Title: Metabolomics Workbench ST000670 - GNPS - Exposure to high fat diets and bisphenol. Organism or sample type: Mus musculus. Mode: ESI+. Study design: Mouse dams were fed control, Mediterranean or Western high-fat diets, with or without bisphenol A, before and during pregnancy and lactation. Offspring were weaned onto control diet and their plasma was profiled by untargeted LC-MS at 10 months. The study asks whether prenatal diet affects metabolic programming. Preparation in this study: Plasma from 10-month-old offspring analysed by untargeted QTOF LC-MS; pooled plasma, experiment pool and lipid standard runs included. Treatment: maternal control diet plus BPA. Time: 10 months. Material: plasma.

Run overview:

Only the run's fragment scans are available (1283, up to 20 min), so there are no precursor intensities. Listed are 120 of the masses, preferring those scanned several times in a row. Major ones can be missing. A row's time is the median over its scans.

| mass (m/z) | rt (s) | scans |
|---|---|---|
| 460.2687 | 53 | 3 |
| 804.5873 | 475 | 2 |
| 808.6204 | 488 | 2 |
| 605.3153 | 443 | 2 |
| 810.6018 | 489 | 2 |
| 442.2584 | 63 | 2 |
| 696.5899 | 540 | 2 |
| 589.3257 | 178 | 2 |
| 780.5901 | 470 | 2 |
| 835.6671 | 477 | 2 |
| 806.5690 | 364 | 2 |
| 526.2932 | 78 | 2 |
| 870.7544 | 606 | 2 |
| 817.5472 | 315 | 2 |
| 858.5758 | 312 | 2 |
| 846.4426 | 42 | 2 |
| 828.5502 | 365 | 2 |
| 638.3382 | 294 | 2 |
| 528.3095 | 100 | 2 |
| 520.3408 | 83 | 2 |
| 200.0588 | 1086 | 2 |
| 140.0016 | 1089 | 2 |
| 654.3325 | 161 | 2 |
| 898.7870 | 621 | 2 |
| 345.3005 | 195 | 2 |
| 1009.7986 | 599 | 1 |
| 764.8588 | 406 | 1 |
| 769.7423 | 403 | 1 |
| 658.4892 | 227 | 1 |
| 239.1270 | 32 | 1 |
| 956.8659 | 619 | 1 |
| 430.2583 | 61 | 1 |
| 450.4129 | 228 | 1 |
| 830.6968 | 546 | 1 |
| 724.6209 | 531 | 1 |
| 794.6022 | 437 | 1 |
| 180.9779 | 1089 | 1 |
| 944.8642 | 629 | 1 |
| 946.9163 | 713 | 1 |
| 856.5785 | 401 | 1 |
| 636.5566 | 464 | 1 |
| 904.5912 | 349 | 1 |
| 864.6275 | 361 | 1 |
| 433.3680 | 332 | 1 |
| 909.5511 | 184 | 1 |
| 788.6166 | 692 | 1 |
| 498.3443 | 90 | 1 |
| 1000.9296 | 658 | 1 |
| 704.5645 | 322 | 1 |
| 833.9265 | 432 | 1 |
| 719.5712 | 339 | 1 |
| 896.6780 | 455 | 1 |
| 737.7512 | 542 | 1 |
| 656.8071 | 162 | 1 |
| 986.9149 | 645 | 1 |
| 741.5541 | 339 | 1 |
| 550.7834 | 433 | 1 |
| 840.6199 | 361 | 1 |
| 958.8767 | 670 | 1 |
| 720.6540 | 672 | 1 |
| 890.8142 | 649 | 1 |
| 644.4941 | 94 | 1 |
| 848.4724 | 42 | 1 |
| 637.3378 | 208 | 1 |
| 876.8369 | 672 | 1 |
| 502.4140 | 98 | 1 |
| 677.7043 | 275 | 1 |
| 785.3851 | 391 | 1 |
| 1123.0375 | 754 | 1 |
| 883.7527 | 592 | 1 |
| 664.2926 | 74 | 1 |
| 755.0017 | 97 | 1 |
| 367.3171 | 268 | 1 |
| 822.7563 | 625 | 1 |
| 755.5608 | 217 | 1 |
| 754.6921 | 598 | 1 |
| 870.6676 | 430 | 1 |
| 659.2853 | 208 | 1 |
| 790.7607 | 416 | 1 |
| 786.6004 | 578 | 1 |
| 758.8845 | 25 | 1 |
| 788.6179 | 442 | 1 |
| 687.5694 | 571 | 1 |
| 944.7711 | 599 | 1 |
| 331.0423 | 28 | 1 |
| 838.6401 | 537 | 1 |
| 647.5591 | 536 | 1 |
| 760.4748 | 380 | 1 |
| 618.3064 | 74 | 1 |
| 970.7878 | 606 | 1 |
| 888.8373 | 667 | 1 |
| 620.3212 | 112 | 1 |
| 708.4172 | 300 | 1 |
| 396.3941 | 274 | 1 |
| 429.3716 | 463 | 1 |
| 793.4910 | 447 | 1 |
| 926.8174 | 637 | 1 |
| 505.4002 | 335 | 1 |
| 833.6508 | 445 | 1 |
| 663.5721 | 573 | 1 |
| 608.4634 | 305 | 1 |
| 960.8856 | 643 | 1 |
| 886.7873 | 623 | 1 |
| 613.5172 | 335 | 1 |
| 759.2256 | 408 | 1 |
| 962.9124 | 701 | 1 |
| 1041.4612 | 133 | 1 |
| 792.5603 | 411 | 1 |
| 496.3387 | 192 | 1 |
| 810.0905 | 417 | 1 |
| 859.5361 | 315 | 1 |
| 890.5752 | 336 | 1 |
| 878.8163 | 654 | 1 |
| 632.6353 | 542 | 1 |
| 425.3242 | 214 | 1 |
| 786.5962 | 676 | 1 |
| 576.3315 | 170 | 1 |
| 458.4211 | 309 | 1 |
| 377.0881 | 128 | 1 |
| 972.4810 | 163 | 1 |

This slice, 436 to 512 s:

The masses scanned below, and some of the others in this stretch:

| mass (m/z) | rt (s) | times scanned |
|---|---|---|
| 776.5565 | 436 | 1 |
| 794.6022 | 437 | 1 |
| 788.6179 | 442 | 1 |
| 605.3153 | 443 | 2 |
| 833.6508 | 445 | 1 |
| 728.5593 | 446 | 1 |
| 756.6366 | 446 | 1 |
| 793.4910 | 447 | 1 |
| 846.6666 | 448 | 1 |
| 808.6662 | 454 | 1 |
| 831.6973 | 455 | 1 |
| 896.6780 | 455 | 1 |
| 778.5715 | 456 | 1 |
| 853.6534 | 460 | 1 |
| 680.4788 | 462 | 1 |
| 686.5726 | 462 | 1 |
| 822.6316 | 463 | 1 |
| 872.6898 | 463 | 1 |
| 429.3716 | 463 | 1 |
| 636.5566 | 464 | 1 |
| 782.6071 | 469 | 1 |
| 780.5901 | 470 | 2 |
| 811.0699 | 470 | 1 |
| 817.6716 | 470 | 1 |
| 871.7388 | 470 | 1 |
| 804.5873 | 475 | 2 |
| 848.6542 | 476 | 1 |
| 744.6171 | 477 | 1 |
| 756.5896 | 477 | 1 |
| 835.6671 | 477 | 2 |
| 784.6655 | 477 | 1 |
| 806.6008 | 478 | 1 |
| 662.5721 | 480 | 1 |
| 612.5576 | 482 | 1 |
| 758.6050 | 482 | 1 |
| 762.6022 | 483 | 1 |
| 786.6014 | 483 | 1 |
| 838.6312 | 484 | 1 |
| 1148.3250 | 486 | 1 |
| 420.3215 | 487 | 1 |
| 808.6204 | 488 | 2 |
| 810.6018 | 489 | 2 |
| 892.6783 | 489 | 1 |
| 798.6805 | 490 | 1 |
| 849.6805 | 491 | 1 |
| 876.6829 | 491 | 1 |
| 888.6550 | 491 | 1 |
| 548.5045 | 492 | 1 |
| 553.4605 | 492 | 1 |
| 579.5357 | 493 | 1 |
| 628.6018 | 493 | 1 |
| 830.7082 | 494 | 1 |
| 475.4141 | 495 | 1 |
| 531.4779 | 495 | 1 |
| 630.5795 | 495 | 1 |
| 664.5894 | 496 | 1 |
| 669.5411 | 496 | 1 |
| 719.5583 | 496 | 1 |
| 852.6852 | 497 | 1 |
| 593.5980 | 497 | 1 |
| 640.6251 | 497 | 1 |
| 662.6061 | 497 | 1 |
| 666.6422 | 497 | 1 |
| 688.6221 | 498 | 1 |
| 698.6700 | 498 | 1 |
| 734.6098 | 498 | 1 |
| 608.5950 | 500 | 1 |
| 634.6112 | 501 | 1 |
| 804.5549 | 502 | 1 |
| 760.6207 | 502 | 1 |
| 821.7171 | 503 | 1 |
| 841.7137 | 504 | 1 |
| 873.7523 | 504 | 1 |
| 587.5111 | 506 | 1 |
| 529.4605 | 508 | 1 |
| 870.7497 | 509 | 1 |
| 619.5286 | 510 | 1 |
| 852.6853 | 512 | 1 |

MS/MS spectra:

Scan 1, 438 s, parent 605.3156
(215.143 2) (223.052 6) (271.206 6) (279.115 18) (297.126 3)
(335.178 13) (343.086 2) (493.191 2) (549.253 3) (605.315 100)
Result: Neutral formula C33H50O6P2 ([M+H]+); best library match Bis (2,4-di-tert-butylphenyl) pentaerythritol diphosphite, SMILES CC(C)(C)c1ccc(OP2OCC3(CO2)COP(Oc2ccc(C(C)(C)C)cc2C(C)(C)C)OC3)c(C(C)(C)C)c1.
Peak formulas, by exact mass:
605.315 precursor
335.178 C19H28O3P+
279.115 C15H20O3P+
271.206 C19H27O+
223.052 C11H12O3P+
215.143 C15H19O+

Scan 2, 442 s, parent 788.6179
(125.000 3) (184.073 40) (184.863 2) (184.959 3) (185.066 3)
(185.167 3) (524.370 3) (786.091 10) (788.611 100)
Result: Fragments are those of a phosphatidylcholine. Mass fits PC 36:1, C44H86NO8P, as [M+H]+.
Peak formulas, by exact mass:
788.611 precursor
524.370 C26H55NO7P+
184.073 C5H15NO4P+
125.000 C2H6O4P+

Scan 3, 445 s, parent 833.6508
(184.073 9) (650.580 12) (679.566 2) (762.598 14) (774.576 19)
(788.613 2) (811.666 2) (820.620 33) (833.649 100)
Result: Composition C47H91N2NaO6P+; not identified further. Confidence 0.92.
Peak formulas, by exact mass:
833.649 precursor
774.576 C44H82NNaO6P+ (loss of C3H9N)

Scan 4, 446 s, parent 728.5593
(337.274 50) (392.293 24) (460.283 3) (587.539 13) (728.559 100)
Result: A weak lead: PE O-36:3, C41H78NO7P, [M+H]+. Confidence 0.52.
Peak formulas, by exact mass:
728.559 precursor
587.539 C39H71O3+
460.283 C23H43NO6P+
392.293 C20H43NO4P+
337.274 C21H37O3+

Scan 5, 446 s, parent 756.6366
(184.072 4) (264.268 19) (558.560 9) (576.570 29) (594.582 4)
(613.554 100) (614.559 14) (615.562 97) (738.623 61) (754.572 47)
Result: Lipid HexCer 38:1;O2 (C44H85NO8, [M+H]+); chains and positions are not fixed. Confidence 0.98.
Peak formulas, by exact mass:
738.623 C44H84NO7+ (loss of H2O)
613.554 C41H73O3+
594.582 C38H76NO3+
576.570 C38H74NO2+
558.560 C38H72NO+
264.268 C18H34N+

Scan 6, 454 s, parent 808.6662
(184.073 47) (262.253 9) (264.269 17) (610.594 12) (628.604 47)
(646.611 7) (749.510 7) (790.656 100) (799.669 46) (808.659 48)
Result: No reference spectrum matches. No confident formula. Losses from the precursor: H2O to 790.656, C6H12O6 to 628.604.

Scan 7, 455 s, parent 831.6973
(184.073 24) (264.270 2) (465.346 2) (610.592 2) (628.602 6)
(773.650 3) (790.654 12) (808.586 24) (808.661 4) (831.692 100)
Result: A weak lead: SM 42:1;O3, C47H95N2O7P, [M+H]+. This scan alone may not settle the call. Confidence 0.69.
Peak formulas, by exact mass:
831.692 precursor
773.650 C44H90N2O6P+ (loss of C3H6O)
465.346 C23H50N2O5P+
264.270 C18H34N+
184.073 C5H15NO4P+

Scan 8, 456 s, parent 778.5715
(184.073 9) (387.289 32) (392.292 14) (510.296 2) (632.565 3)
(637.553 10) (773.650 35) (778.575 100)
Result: Composition C45H81NO7P+; not identified further. Confidence 1.00. Likely class: Glycerophospholipids.
Peak formulas, by exact mass:
778.575 precursor
510.296 C27H45NO6P+
392.292 C20H43NO4P+
387.289 C25H39O3+
184.073 C5H15NO4P+

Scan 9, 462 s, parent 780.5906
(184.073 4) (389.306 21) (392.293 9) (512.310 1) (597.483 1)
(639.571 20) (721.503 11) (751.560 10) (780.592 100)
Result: Composition C45H83NO7P+; not identified further. Confidence 1.00. Likely class: Glycerophospholipids.
Peak formulas, by exact mass:
780.592 precursor
639.571 C43H75O3+
597.483 C32H70O7P+
392.293 C20H43NO4P+
389.306 C25H41O3+
184.073 C5H15NO4P+

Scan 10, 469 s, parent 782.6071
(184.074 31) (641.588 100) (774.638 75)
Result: Best ion formula, uncertain: C45H85NO7P+. Confidence 0.56.
Peak formulas, by exact mass:
641.588 C43H77O3+
184.074 C5H15NO4P+

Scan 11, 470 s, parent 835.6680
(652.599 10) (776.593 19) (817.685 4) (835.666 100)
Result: Lipid SM 42:2;O2 (C47H93N2O6P, [M+Na]+); chains and positions are not fixed. Confidence 0.95.
Peak formulas, by exact mass:
835.666 precursor
776.593 C44H84NNaO6P+ (loss of C3H9N)

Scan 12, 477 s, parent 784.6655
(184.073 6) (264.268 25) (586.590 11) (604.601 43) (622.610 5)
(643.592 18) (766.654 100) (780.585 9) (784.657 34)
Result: Composition C46H90NO8+; not identified further. Confidence 1.00. Likely class: Sphingolipids.
Peak formulas, by exact mass:
766.654 C46H88NO7+ (loss of H2O)
604.601 C40H78NO2+
586.590 C40H76NO+
264.268 C18H34N+

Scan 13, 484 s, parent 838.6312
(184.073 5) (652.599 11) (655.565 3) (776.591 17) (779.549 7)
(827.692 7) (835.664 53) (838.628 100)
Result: Best ion formula, uncertain: C46H90NNaO8P+.

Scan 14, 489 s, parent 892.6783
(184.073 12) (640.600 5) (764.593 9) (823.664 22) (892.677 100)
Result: [M+H]+ of PC 44:5, C52H94NO8P (rule-based lipid annotation).
Peak formulas, by exact mass:
892.677 precursor
764.593 C45H83NO6P+
184.073 C5H15NO4P+

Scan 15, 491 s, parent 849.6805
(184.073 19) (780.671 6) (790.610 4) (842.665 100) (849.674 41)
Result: Best ion formula, uncertain: C48H95N2NaO6P+. This scan alone may not settle the call. Some main peaks are unassigned, so the spectrum may be mixed.

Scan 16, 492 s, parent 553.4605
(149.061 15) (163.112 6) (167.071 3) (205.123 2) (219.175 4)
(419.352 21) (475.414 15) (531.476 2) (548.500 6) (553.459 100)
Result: Likely Irganox 1076, CCCCCCCCCCCCCCCCCCOC(=O)CCc1cc(C(C)(C)C)c(O)c(C(C)(C)C)c1 or a close isomer (C35H62O3, [M+Na]+). This ion alone may not settle the call. Confidence 0.71.
Peak formulas, by exact mass:
553.459 precursor
219.175 C15H23O+
205.123 C13H17O2+
167.071 C9H11O3+
163.112 C11H15O+
149.061 C9H9O2+

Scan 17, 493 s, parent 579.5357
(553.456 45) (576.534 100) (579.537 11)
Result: Likely inorganic or metal-containing ion. Confidence 0.80.

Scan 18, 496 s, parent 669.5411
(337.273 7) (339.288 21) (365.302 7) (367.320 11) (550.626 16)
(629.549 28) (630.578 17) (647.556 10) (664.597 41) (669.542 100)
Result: Composition C41H74NaO5+; not identified further.

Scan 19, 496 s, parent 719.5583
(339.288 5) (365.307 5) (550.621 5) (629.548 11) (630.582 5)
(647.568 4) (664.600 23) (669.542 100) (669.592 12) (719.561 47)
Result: Best ion formula, uncertain: C45H76NaO5+.
Peak formulas, by exact mass:
719.561 precursor
669.542 C41H74NaO5+ (loss of C4H2)
365.307 C23H41O3+

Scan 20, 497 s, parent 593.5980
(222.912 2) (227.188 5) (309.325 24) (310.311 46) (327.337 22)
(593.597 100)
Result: Likely CCCCCCCCCCCCCCCCCC(=O)NCCNC(=O)CCCCCCCCCCCCCCCCC or a close isomer (C38H76N2O2, [M+H]+). Confidence 0.74.
Peak formulas, by exact mass:
593.597 precursor
327.337 C20H43N2O+
310.311 C20H40NO+
309.325 C20H41N2+

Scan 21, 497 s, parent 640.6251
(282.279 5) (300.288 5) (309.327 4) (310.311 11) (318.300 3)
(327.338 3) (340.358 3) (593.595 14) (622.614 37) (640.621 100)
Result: A weak lead: Cer 40:0;O3, C40H81NO4, [M+H]+. Confidence 0.66.
Peak formulas, by exact mass:
640.621 precursor
622.614 C40H80NO3+ (loss of H2O)
340.358 C22H46NO+
318.300 C18H40NO3+
310.311 C20H40NO+
282.279 C18H36NO+

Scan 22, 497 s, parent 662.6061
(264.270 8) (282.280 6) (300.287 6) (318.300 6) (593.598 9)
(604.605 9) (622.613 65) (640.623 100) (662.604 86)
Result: Elutes with scan 21, and together they fit one molecule, C40H81NO4, as [M+H]+ there and [M+Na]+ here. So this ion is probably C40H81NNaO4+.

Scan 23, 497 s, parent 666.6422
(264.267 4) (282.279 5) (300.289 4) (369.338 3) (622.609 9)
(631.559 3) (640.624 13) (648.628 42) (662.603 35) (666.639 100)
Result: Lipid Cer 42:1;O3 (C42H83NO4, [M+H]+); chains and positions are not fixed. Confidence 0.90.
Peak formulas, by exact mass:
666.639 precursor
648.628 C42H82NO3+ (loss of H2O)
640.624 C40H82NO4+ (loss of C2H2)
369.338 C23H45O3+
300.289 C18H38NO2+
282.279 C18H36NO+
264.267 C18H34N+

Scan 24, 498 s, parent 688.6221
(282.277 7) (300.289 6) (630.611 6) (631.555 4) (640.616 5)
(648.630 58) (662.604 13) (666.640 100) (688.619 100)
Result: Comes out with scan 23, and together they fit one molecule, C42H83NO4, as [M+H]+ there and [M+Na]+ here. So this ion is probably C42H83NNaO4+.

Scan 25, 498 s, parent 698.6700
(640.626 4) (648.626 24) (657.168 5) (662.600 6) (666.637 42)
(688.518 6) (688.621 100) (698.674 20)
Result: Likely inorganic or metal-containing ion. Confidence 0.80.

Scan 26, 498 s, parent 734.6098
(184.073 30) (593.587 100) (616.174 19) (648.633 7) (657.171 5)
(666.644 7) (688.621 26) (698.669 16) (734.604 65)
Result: Composition C41H85NO7P+; not identified further. This scan alone may not settle the call. Confidence 0.92.
Peak formulas, by exact mass:
734.604 precursor
593.587 C39H77O3+
184.073 C5H15NO4P+

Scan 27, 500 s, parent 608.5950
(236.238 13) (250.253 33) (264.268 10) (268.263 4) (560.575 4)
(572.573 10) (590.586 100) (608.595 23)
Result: A weak lead: Cer 39:1;O2, C39H77NO3, [M+H]+. Confidence 0.61.
Peak formulas, by exact mass:
608.595 precursor
590.586 C39H76NO2+ (loss of H2O)
560.575 C38H74NO+ (loss of CH4O2)
268.263 C17H34NO+
264.268 C18H34N+
250.253 C17H32N+
236.238 C16H30N+

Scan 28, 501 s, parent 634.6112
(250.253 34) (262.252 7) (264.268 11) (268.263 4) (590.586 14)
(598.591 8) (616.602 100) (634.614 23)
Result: Ion C41H80NO3+, likely [M+H]+ of C41H79NO3; structure open. Confidence 0.99.
Peak formulas, by exact mass:
634.614 precursor
616.602 C41H78NO2+ (loss of H2O)
598.591 C41H76NO+ (loss of 2 H2O)
590.586 C39H76NO2+ (loss of C2H4O)
268.263 C17H34NO+
264.268 C18H34N+
262.252 C18H32N+
250.253 C17H32N+

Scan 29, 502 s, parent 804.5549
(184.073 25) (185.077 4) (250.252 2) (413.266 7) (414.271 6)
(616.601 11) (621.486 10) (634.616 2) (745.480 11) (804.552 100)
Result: Best ion formula, uncertain: C44H80NNaO8P+. Confidence 0.71.
Peak formulas, by exact mass:
804.552 precursor
745.480 C41H71NaO8P+ (loss of C3H9N)
634.616 C41H80NO3+

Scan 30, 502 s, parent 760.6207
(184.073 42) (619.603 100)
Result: Composition C43H87NO7P+; not identified further. Confidence 0.96.
Peak formulas, by exact mass:
619.603 C41H79O3+
184.073 C5H15NO4P+

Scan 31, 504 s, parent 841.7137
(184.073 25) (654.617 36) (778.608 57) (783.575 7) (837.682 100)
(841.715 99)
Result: Best ion formula, uncertain: C49H98N2O6P+.

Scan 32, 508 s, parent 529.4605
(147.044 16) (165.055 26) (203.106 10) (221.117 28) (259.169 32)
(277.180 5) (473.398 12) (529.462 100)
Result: Tentatively CCCCCCCCCCCCCCCCCCOC(=O)C=Cc1cc(C(C)(C)C)c(O)c(C(C)(C)C)c1 or a related isomer (C35H60O3, [M+H]+). Confidence 0.67.
Peak formulas, by exact mass:
529.462 precursor
473.398 C31H53O3+ (loss of C4H8)
277.180 C17H25O3+
259.169 C17H23O2+
221.117 C13H17O3+
203.106 C13H15O2+
165.055 C9H9O3+
147.044 C9H7O2+

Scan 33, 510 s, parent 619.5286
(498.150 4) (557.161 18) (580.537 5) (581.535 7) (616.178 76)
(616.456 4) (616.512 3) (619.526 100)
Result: Composition C37H72NaO5+; not identified further. This ion alone may not settle the call.

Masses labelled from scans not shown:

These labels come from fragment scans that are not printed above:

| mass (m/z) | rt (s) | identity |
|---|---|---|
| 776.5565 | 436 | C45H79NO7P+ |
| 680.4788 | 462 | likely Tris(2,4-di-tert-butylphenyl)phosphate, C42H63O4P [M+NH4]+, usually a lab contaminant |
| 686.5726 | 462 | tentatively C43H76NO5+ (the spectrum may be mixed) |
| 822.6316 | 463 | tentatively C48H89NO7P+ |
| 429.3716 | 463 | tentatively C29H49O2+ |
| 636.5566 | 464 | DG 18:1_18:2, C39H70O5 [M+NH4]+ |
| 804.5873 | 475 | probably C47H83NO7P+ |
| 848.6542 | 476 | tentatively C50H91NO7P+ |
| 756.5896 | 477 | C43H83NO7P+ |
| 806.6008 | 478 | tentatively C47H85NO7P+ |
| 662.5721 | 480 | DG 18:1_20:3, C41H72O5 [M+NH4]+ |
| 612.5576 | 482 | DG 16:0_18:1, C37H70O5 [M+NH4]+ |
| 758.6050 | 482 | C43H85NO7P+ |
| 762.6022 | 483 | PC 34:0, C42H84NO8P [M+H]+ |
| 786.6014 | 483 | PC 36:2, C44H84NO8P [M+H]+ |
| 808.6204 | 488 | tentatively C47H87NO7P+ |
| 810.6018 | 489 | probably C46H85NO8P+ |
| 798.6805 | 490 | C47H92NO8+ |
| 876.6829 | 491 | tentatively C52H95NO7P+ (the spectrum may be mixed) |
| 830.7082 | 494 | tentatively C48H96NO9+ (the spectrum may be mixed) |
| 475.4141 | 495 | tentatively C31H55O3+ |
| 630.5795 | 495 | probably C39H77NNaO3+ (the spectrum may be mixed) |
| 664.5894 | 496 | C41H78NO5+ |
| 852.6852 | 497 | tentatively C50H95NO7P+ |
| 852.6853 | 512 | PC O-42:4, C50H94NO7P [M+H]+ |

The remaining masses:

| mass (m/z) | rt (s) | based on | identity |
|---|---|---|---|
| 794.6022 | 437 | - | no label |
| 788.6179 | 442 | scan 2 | PC 36:1, C44H86NO8P [M+H]+ |
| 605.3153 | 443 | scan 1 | putatively Bis (2,4-di-tert-butylphenyl) pentaerythritol diphosphite, C33H50O6P2 [M+H]+, usually a lab contaminant |
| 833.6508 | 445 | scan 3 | C47H91N2NaO6P+ |
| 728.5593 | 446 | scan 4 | tentatively PE O-36:3, C41H78NO7P [M+H]+ |
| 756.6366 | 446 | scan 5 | HexCer 38:1;O2, C44H85NO8 [M+H]+ |
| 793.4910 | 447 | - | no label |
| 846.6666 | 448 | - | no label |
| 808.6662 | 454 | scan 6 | no label |
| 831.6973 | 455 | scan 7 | tentatively SM 42:1;O3, C47H95N2O7P [M+H]+ |
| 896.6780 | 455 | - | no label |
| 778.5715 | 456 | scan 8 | C45H81NO7P+ |
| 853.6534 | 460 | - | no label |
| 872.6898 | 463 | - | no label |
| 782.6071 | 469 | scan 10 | tentatively C45H85NO7P+ |
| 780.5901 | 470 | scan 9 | C45H83NO7P+ |
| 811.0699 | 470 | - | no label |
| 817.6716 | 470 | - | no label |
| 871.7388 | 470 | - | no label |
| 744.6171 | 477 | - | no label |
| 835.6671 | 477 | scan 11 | SM 42:2;O2, C47H93N2O6P [M+Na]+ |
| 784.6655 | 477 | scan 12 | C46H90NO8+ |
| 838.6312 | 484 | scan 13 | tentatively C46H90NNaO8P+ |
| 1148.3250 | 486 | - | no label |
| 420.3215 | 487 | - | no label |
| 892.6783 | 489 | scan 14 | PC 44:5, C52H94NO8P [M+H]+ |
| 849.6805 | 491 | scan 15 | tentatively C48H95N2NaO6P+ (the spectrum may be mixed) |
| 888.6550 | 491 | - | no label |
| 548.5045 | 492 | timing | probably [M+NH4]+ of the molecule that gives 553.4605 (likely Irganox 1076 or an isomer), usually a lab contaminant |
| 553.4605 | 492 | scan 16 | likely Irganox 1076 or an isomer, C35H62O3 [M+Na]+, usually a lab contaminant |
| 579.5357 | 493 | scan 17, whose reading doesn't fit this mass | no label |
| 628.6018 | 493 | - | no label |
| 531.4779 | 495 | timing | probably [M+H]+ of the molecule that gives 553.4605 (likely Irganox 1076 or an isomer), usually a lab contaminant |
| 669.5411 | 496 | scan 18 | probably C41H74NaO5+ |
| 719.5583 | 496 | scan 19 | tentatively C45H76NaO5+ |
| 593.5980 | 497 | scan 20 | likely CCCCCCCCCCCCCCCCCC(=O)NCCNC(=O)CCCCCCCCCCCCCCCCC or an isomer, C38H76N2O2 [M+H]+, usually a lab contaminant |
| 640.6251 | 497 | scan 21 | tentatively Cer 40:0;O3, C40H81NO4 [M+H]+ |
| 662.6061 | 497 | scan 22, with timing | probably [M+Na]+ of the molecule that gives 640.6251 (tentatively Cer 40:0;O3) |
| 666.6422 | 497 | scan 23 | Cer 42:1;O3, C42H83NO4 [M+H]+ |
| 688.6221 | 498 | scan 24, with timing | probably [M+Na]+ of the molecule that gives 666.6422 (Cer 42:1;O3) |
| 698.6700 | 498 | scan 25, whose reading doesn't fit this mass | no label |
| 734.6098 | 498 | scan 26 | probably C41H85NO7P+ |
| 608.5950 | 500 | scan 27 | tentatively Cer 39:1;O2, C39H77NO3 [M+H]+ |
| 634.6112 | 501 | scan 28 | probably C41H79NO3 [M+H]+ |
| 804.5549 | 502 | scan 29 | tentatively C44H80NNaO8P+ |
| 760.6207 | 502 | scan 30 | C43H87NO7P+ |
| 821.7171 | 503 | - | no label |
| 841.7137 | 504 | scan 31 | tentatively C49H98N2O6P+ |
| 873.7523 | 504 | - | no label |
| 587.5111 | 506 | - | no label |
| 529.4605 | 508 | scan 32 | tentatively CCCCCCCCCCCCCCCCCCOC(=O)C=Cc1cc(C(C)(C)C)c(O)c(C(C)(C)C)c1 or an isomer, C35H60O3 [M+H]+, usually a lab contaminant |
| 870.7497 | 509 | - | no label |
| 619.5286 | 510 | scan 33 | probably C37H72NaO5+ |

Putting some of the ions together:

- At 492 s, 3 masses probably come from one molecule, likely Irganox 1076 or an isomer (C35H62O3), usually a lab contaminant: 553.4605 [M+Na]+, 531.4779 [M+H]+ and 548.5045 [M+NH4]+.
- At 497 s, 2 masses probably come from one molecule, tentatively Cer 40:0;O3 (C40H81NO4): 640.6251 [M+H]+ and 662.6061 [M+Na]+.
- At 497 s, 2 masses probably come from one molecule, Cer 42:1;O3 (C42H83NO4): 666.6422 [M+H]+ and 688.6221 [M+Na]+.